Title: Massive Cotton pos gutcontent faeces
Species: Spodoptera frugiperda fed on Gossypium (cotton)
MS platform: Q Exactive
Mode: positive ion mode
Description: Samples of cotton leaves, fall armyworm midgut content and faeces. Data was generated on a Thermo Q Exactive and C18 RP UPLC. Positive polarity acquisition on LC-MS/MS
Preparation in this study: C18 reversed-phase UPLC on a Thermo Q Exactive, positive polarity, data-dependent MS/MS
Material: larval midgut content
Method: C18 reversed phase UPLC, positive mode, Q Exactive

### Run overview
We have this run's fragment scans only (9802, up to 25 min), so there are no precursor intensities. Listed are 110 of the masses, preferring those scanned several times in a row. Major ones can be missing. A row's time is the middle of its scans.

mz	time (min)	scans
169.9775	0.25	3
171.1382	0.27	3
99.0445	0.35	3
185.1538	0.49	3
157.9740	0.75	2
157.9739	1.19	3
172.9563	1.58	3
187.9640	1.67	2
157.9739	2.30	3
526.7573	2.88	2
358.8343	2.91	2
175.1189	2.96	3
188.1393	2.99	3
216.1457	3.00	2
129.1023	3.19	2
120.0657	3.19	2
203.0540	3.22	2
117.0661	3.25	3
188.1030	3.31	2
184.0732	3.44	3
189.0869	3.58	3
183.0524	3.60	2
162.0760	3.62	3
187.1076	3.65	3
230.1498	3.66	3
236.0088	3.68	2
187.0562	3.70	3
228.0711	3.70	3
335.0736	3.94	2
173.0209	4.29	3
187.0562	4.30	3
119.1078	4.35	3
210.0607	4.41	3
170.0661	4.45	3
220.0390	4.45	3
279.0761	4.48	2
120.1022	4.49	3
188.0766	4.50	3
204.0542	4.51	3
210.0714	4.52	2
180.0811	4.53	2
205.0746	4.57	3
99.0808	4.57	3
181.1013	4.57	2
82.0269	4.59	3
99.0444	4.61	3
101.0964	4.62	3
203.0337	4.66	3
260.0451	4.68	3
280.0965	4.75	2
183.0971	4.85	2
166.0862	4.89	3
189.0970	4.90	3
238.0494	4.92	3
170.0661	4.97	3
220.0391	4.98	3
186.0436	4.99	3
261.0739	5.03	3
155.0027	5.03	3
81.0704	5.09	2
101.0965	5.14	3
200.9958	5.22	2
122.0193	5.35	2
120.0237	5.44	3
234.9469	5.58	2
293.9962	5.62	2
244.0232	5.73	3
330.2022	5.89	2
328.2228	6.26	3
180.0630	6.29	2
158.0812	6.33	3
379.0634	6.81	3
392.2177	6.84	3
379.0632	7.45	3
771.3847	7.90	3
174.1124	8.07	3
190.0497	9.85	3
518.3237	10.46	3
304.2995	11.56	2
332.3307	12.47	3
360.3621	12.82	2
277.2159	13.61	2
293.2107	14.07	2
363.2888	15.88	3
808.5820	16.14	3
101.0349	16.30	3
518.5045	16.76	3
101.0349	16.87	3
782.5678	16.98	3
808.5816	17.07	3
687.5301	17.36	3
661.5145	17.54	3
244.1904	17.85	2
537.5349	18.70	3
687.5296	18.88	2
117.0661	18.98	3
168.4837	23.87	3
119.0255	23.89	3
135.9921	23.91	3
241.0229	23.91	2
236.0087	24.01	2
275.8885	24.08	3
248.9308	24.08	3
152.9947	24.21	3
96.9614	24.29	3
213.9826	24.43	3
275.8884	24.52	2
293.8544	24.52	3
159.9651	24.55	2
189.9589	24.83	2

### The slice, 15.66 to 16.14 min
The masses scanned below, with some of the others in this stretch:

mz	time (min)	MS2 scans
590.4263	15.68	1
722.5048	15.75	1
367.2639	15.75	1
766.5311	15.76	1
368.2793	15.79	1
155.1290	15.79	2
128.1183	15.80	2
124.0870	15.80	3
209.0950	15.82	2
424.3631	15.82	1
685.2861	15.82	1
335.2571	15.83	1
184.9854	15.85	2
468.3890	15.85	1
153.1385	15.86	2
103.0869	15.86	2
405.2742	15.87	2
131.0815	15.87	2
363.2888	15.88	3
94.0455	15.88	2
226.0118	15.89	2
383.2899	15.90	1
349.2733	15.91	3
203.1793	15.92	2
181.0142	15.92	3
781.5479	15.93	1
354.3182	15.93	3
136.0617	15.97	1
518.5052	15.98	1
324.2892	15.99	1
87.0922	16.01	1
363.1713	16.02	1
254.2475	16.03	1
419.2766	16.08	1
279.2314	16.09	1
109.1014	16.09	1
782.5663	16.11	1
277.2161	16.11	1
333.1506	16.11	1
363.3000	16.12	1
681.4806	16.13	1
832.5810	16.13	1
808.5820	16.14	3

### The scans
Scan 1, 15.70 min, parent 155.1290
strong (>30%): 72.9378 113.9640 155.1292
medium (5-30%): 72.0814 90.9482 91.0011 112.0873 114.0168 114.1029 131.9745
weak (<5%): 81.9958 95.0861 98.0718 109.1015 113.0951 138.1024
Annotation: Composition C7H15N4+; not identified further. This scan alone may not settle the call. Some main peaks are unassigned, so the spectrum may be mixed.

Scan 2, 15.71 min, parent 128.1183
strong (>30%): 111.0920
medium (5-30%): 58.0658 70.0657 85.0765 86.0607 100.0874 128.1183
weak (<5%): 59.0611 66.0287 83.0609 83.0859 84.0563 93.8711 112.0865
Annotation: Composition C6H14N3+; not identified further. (p = 1.00).
Peaks:
  58.0658 C3H8N+ loss of C3H6N2
  70.0657 C4H8N+ loss of C2H6N2
  84.0563 C3H6N3+ loss of C3H8
  85.0765 C4H9N2+ loss of C2H5N
  100.0874 C4H10N3+ loss of C2H4
  111.0920 C6H11N2+ loss of NH3
  128.1183 precursor
Ranked candidates for C6H13N3 [M+H]+:
  3-(3-aminopropylamino)propanenitrile, N#CCCNCCCN (10%)
  (2-methyl-1,4,5,6-tetrahydropyrimidin-6-yl)methanamine, CC1=NCCC(CN)N1 (6%)
  not listed (84%)

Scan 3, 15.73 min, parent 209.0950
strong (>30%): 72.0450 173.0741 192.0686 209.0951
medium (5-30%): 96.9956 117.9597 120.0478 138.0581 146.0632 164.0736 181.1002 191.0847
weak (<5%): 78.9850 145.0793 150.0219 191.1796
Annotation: Tentative composition C7H17N2O3S+. The call may need more than this one scan. (p = 0.82).
Peaks:
  72.0450 C3H6NO+
  96.9956 CH5O3S+
  120.0478 C4H10NOS+ loss of C3H7NO2
  138.0581 C4H12NO2S+ loss of C3H5NO
  146.0632 C6H12NOS+ loss of CH5NO2
  150.0219 C4H8NO3S+ loss of C3H9N
  164.0736 C6H14NO2S+ loss of CH3NO
  173.0741 C7H13N2OS+ loss of 2 H2O
  181.1002 C6H17N2O2S+ loss of CO
  191.0847 C7H15N2O2S+ loss of H2O
  192.0686 C7H14NO3S+ loss of NH3
  209.0951 precursor

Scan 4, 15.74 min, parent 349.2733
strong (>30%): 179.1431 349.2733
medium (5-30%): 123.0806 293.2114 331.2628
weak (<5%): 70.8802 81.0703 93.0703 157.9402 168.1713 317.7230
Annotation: Composition C22H37O3+; not identified further. Possibly formed in the source. (p = 0.99).
Peaks:
  81.0703 C6H9+
  93.0703 C7H9+
  123.0806 C8H11O+
  179.1431 C12H19O+
  293.2114 C18H29O3+ loss of C4H8
  349.2733 precursor

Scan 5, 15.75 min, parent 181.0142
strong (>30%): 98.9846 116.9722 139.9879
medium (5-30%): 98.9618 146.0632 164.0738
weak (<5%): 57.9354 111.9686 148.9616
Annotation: Likely inorganic or metal-containing ion. (p = 0.80)

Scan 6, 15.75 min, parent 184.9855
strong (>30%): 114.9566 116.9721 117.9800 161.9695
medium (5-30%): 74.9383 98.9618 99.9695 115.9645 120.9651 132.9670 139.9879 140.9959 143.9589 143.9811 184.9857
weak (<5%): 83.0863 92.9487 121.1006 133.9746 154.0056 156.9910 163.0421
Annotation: Likely inorganic or metal-containing ion. (p = 0.80)

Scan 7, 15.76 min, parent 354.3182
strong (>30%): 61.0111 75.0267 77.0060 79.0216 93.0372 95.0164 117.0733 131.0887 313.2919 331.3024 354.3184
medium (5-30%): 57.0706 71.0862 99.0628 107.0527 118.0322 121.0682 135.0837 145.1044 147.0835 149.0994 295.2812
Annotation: Low-mass fragments fit 71.0862 C5H11+.

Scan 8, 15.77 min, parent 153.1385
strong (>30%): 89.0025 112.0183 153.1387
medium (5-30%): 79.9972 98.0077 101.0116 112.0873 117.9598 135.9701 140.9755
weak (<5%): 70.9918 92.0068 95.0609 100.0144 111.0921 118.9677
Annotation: Composition C9H17N2+; not identified further. This ion alone may not settle the call. Some main peaks are unassigned, so the spectrum may be mixed.

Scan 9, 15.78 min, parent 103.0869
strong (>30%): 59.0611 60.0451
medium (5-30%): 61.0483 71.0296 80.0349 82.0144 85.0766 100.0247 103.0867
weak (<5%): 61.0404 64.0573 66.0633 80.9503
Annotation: C4H11N2O+; most likely C4H10N2O as [M+H]+. No structure assigned. (p = 0.80).
Peaks:
  59.0611 C2H7N2+ loss of C2H4O
  60.0451 C2H6NO+ loss of C2H5N
  85.0766 C4H9N2+ loss of H2O
  103.0867 precursor
Ranked candidates for C4H10N2O [M+H]+:
  3,5-dimethyl-1,2,4-oxadiazolidine, CC1NOC(C)N1 (18%)
  2,5-dimethyl-1,3,4-oxadiazolidine, CC1NNC(C)O1 (7%)
  not listed (75%)

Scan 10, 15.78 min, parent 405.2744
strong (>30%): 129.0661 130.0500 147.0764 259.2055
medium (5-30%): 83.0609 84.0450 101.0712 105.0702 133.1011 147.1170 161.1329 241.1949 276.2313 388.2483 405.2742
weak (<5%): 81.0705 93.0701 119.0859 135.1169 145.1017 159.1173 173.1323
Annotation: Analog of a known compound (CCCCCCCCCCCC(=O)NC(CCC(N)=O)C(=O)O); mass difference +76.0313, +C6H4. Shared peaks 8, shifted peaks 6. Ion C23H37N2O4+, neutral C23H36N2O4. Treat the relationship as a lead only.
Peaks:
  81.0705 C6H9+
  83.0609 C4H7N2+
  84.0450 C4H6NO+
  93.0701 C7H9+
  101.0712 C4H9N2O+
  129.0661 C5H9N2O2+
  130.0500 C5H8NO3+
  133.1011 C10H13+
  145.1017 C11H13+
  147.0764 C5H11N2O3+
  147.1170 C11H15+
  159.1173 C12H15+
  161.1329 C12H17+
  173.1323 C13H17+
  259.2055 C18H27O+
  388.2483 C23H34NO4+ loss of NH3
  405.2742 precursor

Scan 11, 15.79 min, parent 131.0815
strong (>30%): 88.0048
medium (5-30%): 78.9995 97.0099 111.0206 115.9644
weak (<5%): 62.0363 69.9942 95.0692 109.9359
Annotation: Tentative composition C5H11N2O2+. This ion alone may not settle the call. Some main peaks are unassigned, so the spectrum may be mixed.

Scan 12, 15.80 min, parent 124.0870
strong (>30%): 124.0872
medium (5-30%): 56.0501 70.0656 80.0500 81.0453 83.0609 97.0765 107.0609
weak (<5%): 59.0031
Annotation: Composition C6H10N3+; not identified further. (p = 1.00).
Peaks:
  56.0501 C3H6N+ loss of C3H4N2
  70.0656 C4H8N+ loss of C2H2N2
  80.0500 C5H6N+ loss of CH4N2
  81.0453 C4H5N2+ loss of C2H5N
  83.0609 C4H7N2+ loss of C2H3N
  97.0765 C5H9N2+ loss of HCN
  107.0609 C6H7N2+ loss of NH3
  124.0872 precursor

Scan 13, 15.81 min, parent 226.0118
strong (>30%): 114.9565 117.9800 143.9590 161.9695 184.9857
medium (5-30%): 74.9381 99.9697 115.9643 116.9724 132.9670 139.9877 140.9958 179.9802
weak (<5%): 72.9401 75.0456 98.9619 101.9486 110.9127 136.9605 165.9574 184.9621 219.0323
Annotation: Likely inorganic or metal-containing ion. (p = 0.80)

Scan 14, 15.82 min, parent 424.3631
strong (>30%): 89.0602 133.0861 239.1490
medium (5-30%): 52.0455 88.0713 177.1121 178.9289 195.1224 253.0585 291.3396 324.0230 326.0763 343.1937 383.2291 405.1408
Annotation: [M+NH4]+ of C22H46O6; probably Laureth-5, CCCCCCCCCCCCOCCOCCOCCOCCOCCO or a near isomer. (p = 0.75).
Peaks:
  195.1224 C8H19O5+
  239.1490 C10H23O6+
Ranked candidates for C22H46O6 [M+NH4]+:
  Laureth-5, CCCCCCCCCCCCOCCOCCOCCOCCOCCO (47%)
  CCCCCCCCCCC(C)OCCOCCOCCOCCOCCO (17%)
  CCCCCCCCCC(CC)OCCOCCOCCOCCOCCO (9%)
  CCCCCCCC(CCCC)OCCOCCOCCOCCOCCO (4%)
  not listed (23%)

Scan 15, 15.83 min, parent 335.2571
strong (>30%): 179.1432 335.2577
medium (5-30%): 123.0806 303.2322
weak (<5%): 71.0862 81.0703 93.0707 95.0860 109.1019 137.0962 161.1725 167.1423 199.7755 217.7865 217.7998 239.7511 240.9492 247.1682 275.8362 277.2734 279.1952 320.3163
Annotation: Composition C21H35O3+; not identified further. (p = 0.99).
Peaks:
  71.0862 C5H11+
  81.0703 C6H9+
  93.0707 C7H9+
  95.0860 C7H11+
  109.1019 C8H13+
  123.0806 C8H11O+
  137.0962 C9H13O+
  179.1432 C12H19O+
  303.2322 C20H31O2+ loss of CH4O
  335.2577 precursor

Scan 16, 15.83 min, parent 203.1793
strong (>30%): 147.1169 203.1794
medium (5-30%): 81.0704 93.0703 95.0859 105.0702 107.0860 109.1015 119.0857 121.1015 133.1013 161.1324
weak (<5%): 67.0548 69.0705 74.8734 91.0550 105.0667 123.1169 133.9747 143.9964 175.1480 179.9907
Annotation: Composition C15H23+; not identified further. (p = 1.00).
Peaks:
  67.0548 C5H7+
  69.0705 C5H9+
  81.0704 C6H9+
  91.0550 C7H7+
  93.0703 C7H9+
  95.0859 C7H11+
  105.0702 C8H9+ loss of C7H14
  107.0860 C8H11+ loss of C7H12
  109.1015 C8H13+ loss of C7H10
  119.0857 C9H11+ loss of C6H12
  121.1015 C9H13+ loss of C6H10
  123.1169 C9H15+ loss of C6H8
  133.1013 C10H13+ loss of C5H10
  147.1169 C11H15+ loss of C4H8
  161.1324 C12H17+ loss of C3H6
  175.1480 C13H19+ loss of C2H4
  203.1794 precursor

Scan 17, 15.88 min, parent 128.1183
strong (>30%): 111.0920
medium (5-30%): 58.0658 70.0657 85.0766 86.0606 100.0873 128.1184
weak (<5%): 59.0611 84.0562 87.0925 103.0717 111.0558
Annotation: Composition C6H14N3+; not identified further. (p = 1.00).
Peaks:
  58.0658 C3H8N+ loss of C3H6N2
  70.0657 C4H8N+ loss of C2H6N2
  84.0562 C3H6N3+ loss of C3H8
  85.0766 C4H9N2+ loss of C2H5N
  100.0873 C4H10N3+ loss of C2H4
  111.0920 C6H11N2+ loss of NH3
  128.1184 precursor
Ranked candidates for C6H13N3 [M+H]+:
  (2-methyl-1,4,5,6-tetrahydropyrimidin-6-yl)methanamine, CC1=NCCC(CN)N1 (12%)
  3-(3-aminopropylamino)propanenitrile, N#CCCNCCCN (6%)
  not listed (82%)

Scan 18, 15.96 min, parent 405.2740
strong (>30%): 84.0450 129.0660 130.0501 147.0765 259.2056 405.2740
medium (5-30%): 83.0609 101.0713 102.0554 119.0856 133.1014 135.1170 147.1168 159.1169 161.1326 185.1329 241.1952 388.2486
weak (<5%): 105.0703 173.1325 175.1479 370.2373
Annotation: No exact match. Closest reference: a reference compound, CCCCCCCCCCCC(=O)NC(CCC(N)=O)C(=O)O ([M+H]+ 329.2435), shifted by +76.0313 (+C6H4). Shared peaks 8, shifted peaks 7. Likely C23H36N2O4, observed as [M+H]+. The formula is firmer than the structure.
Peaks:
  83.0609 C4H7N2+
  84.0450 C4H6NO+
  101.0713 C4H9N2O+
  102.0554 C4H8NO2+
  129.0660 C5H9N2O2+
  130.0501 C5H8NO3+
  133.1014 C10H13+
  147.0765 C5H11N2O3+
  147.1168 C11H15+
  159.1169 C12H15+
  161.1326 C12H17+
  173.1325 C13H17+
  185.1329 C14H17+
  259.2056 C18H27O+
  388.2486 C23H34NO4+ loss of NH3
  405.2740 precursor

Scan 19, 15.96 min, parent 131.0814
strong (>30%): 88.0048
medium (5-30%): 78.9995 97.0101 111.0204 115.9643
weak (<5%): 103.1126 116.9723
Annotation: Tentative composition C5H11N2O2+. This ion alone may not settle the call. Some main peaks are unassigned, so the spectrum may be mixed.

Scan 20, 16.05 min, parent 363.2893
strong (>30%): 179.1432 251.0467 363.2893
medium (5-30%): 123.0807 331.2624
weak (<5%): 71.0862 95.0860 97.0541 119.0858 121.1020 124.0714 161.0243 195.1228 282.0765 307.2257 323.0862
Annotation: Tentative composition C23H39O3+. (p = 0.69).
Peaks:
  71.0862 C5H11+
  95.0860 C7H11+
  119.0858 C9H11+
  121.1020 C9H13+
  123.0807 C8H11O+
  179.1432 C12H19O+
  363.2893 precursor
Ranked candidates for C23H38O3 [M+H]+:
  methyl 11-(3,4-dimethyl-5-pentylfuran-2-yl)undec-10-enoate, CCCCCc1oc(C=CCCCCCCCCC(=O)OC)c(C)c1C (10%)
  CC(C)=CCCC(C)=CCC(O)C(O)(C=O)CC=C(C)CCC=C(C)C (10%)
  methyl 11-(3,4-dimethyl-5-pent-1-enylfuran-2-yl)undecanoate, CCCC=Cc1oc(CCCCCCCCCCC(=O)OC)c(C)c1C (5%)
  not listed (75%)

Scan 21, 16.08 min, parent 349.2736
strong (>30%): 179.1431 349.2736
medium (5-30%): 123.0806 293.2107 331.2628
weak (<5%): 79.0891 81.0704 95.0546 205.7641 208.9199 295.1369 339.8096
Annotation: C22H37O3+; most likely C22H36O3 as [M+H]+. No structure assigned. (p = 0.80).
Peaks:
  81.0704 C6H9+
  123.0806 C8H11O+
  179.1431 C12H19O+
  349.2736 precursor
Ranked candidates for C22H36O3 [M+H]+:
  12,15-Epoxy-13,14-dimethyleicosa-10,12,14-trienoic acid, CCCCCc1oc(C=CCCCCCCCCC(=O)O)c(C)c1C (35%)
  not listed (65%)

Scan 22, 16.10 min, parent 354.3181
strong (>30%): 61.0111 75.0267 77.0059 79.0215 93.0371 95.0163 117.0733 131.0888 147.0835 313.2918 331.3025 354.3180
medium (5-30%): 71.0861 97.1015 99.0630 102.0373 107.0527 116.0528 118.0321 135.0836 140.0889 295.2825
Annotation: Low-mass fragments fit 97.1015 C7H13+, 71.0861 C5H11+.

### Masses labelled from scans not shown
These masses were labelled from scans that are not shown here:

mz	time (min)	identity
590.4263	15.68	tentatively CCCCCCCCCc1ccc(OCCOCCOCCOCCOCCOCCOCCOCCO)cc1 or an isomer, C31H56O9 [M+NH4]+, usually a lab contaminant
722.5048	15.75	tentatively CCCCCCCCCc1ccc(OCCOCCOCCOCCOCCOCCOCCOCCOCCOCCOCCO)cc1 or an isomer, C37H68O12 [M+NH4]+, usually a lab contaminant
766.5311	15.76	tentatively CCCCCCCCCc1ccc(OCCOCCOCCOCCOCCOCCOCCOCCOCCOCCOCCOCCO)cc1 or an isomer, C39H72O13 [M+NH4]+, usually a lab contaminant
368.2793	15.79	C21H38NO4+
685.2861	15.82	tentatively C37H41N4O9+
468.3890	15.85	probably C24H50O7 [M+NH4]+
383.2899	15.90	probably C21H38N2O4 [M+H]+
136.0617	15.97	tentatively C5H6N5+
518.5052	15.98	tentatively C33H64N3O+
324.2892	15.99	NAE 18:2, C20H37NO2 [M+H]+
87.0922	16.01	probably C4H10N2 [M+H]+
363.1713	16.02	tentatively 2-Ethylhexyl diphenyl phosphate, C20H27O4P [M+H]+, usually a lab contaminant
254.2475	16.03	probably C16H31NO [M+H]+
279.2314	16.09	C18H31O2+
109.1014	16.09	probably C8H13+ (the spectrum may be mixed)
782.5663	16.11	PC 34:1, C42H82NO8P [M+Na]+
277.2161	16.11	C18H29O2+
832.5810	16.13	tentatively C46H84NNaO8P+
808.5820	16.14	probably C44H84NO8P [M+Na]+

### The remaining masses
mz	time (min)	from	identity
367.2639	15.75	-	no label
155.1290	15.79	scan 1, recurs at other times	probably C7H15N4+ (the spectrum may be mixed) (perhaps background, or a peak's tail)
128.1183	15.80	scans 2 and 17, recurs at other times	C6H14N3+ (perhaps background, or a peak's tail)
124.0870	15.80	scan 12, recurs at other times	C6H10N3+ (perhaps background, or a peak's tail)
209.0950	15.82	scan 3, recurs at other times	tentatively C7H17N2O3S+ (perhaps background, or a peak's tail)
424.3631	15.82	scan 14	likely Laureth-5 or an isomer, C22H46O6 [M+NH4]+, usually a lab contaminant
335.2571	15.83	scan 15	C21H35O3+
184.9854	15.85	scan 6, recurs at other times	probably an inorganic or metal-containing ion (perhaps background, or a peak's tail)
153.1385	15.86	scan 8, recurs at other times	probably C9H17N2+ (the spectrum may be mixed) (perhaps background, or a peak's tail)
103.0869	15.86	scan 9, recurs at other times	probably C4H10N2O [M+H]+ (perhaps background, or a peak's tail)
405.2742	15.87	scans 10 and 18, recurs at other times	probably C23H36N2O4 [M+H]+ (perhaps background, or a peak's tail)
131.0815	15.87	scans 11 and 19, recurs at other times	tentatively C5H11N2O2+ (the spectrum may be mixed) (perhaps background, or a peak's tail)
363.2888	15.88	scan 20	tentatively C23H39O3+
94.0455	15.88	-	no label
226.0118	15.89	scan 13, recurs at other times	probably an inorganic or metal-containing ion (perhaps background, or a peak's tail)
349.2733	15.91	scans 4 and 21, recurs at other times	probably C22H36O3 [M+H]+ (perhaps background, or a peak's tail)
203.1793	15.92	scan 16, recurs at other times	C15H23+ (perhaps background, or a peak's tail)
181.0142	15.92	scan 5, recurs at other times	probably an inorganic or metal-containing ion (perhaps background, or a peak's tail)
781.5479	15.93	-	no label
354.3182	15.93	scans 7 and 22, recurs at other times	no label (perhaps background, or a peak's tail)
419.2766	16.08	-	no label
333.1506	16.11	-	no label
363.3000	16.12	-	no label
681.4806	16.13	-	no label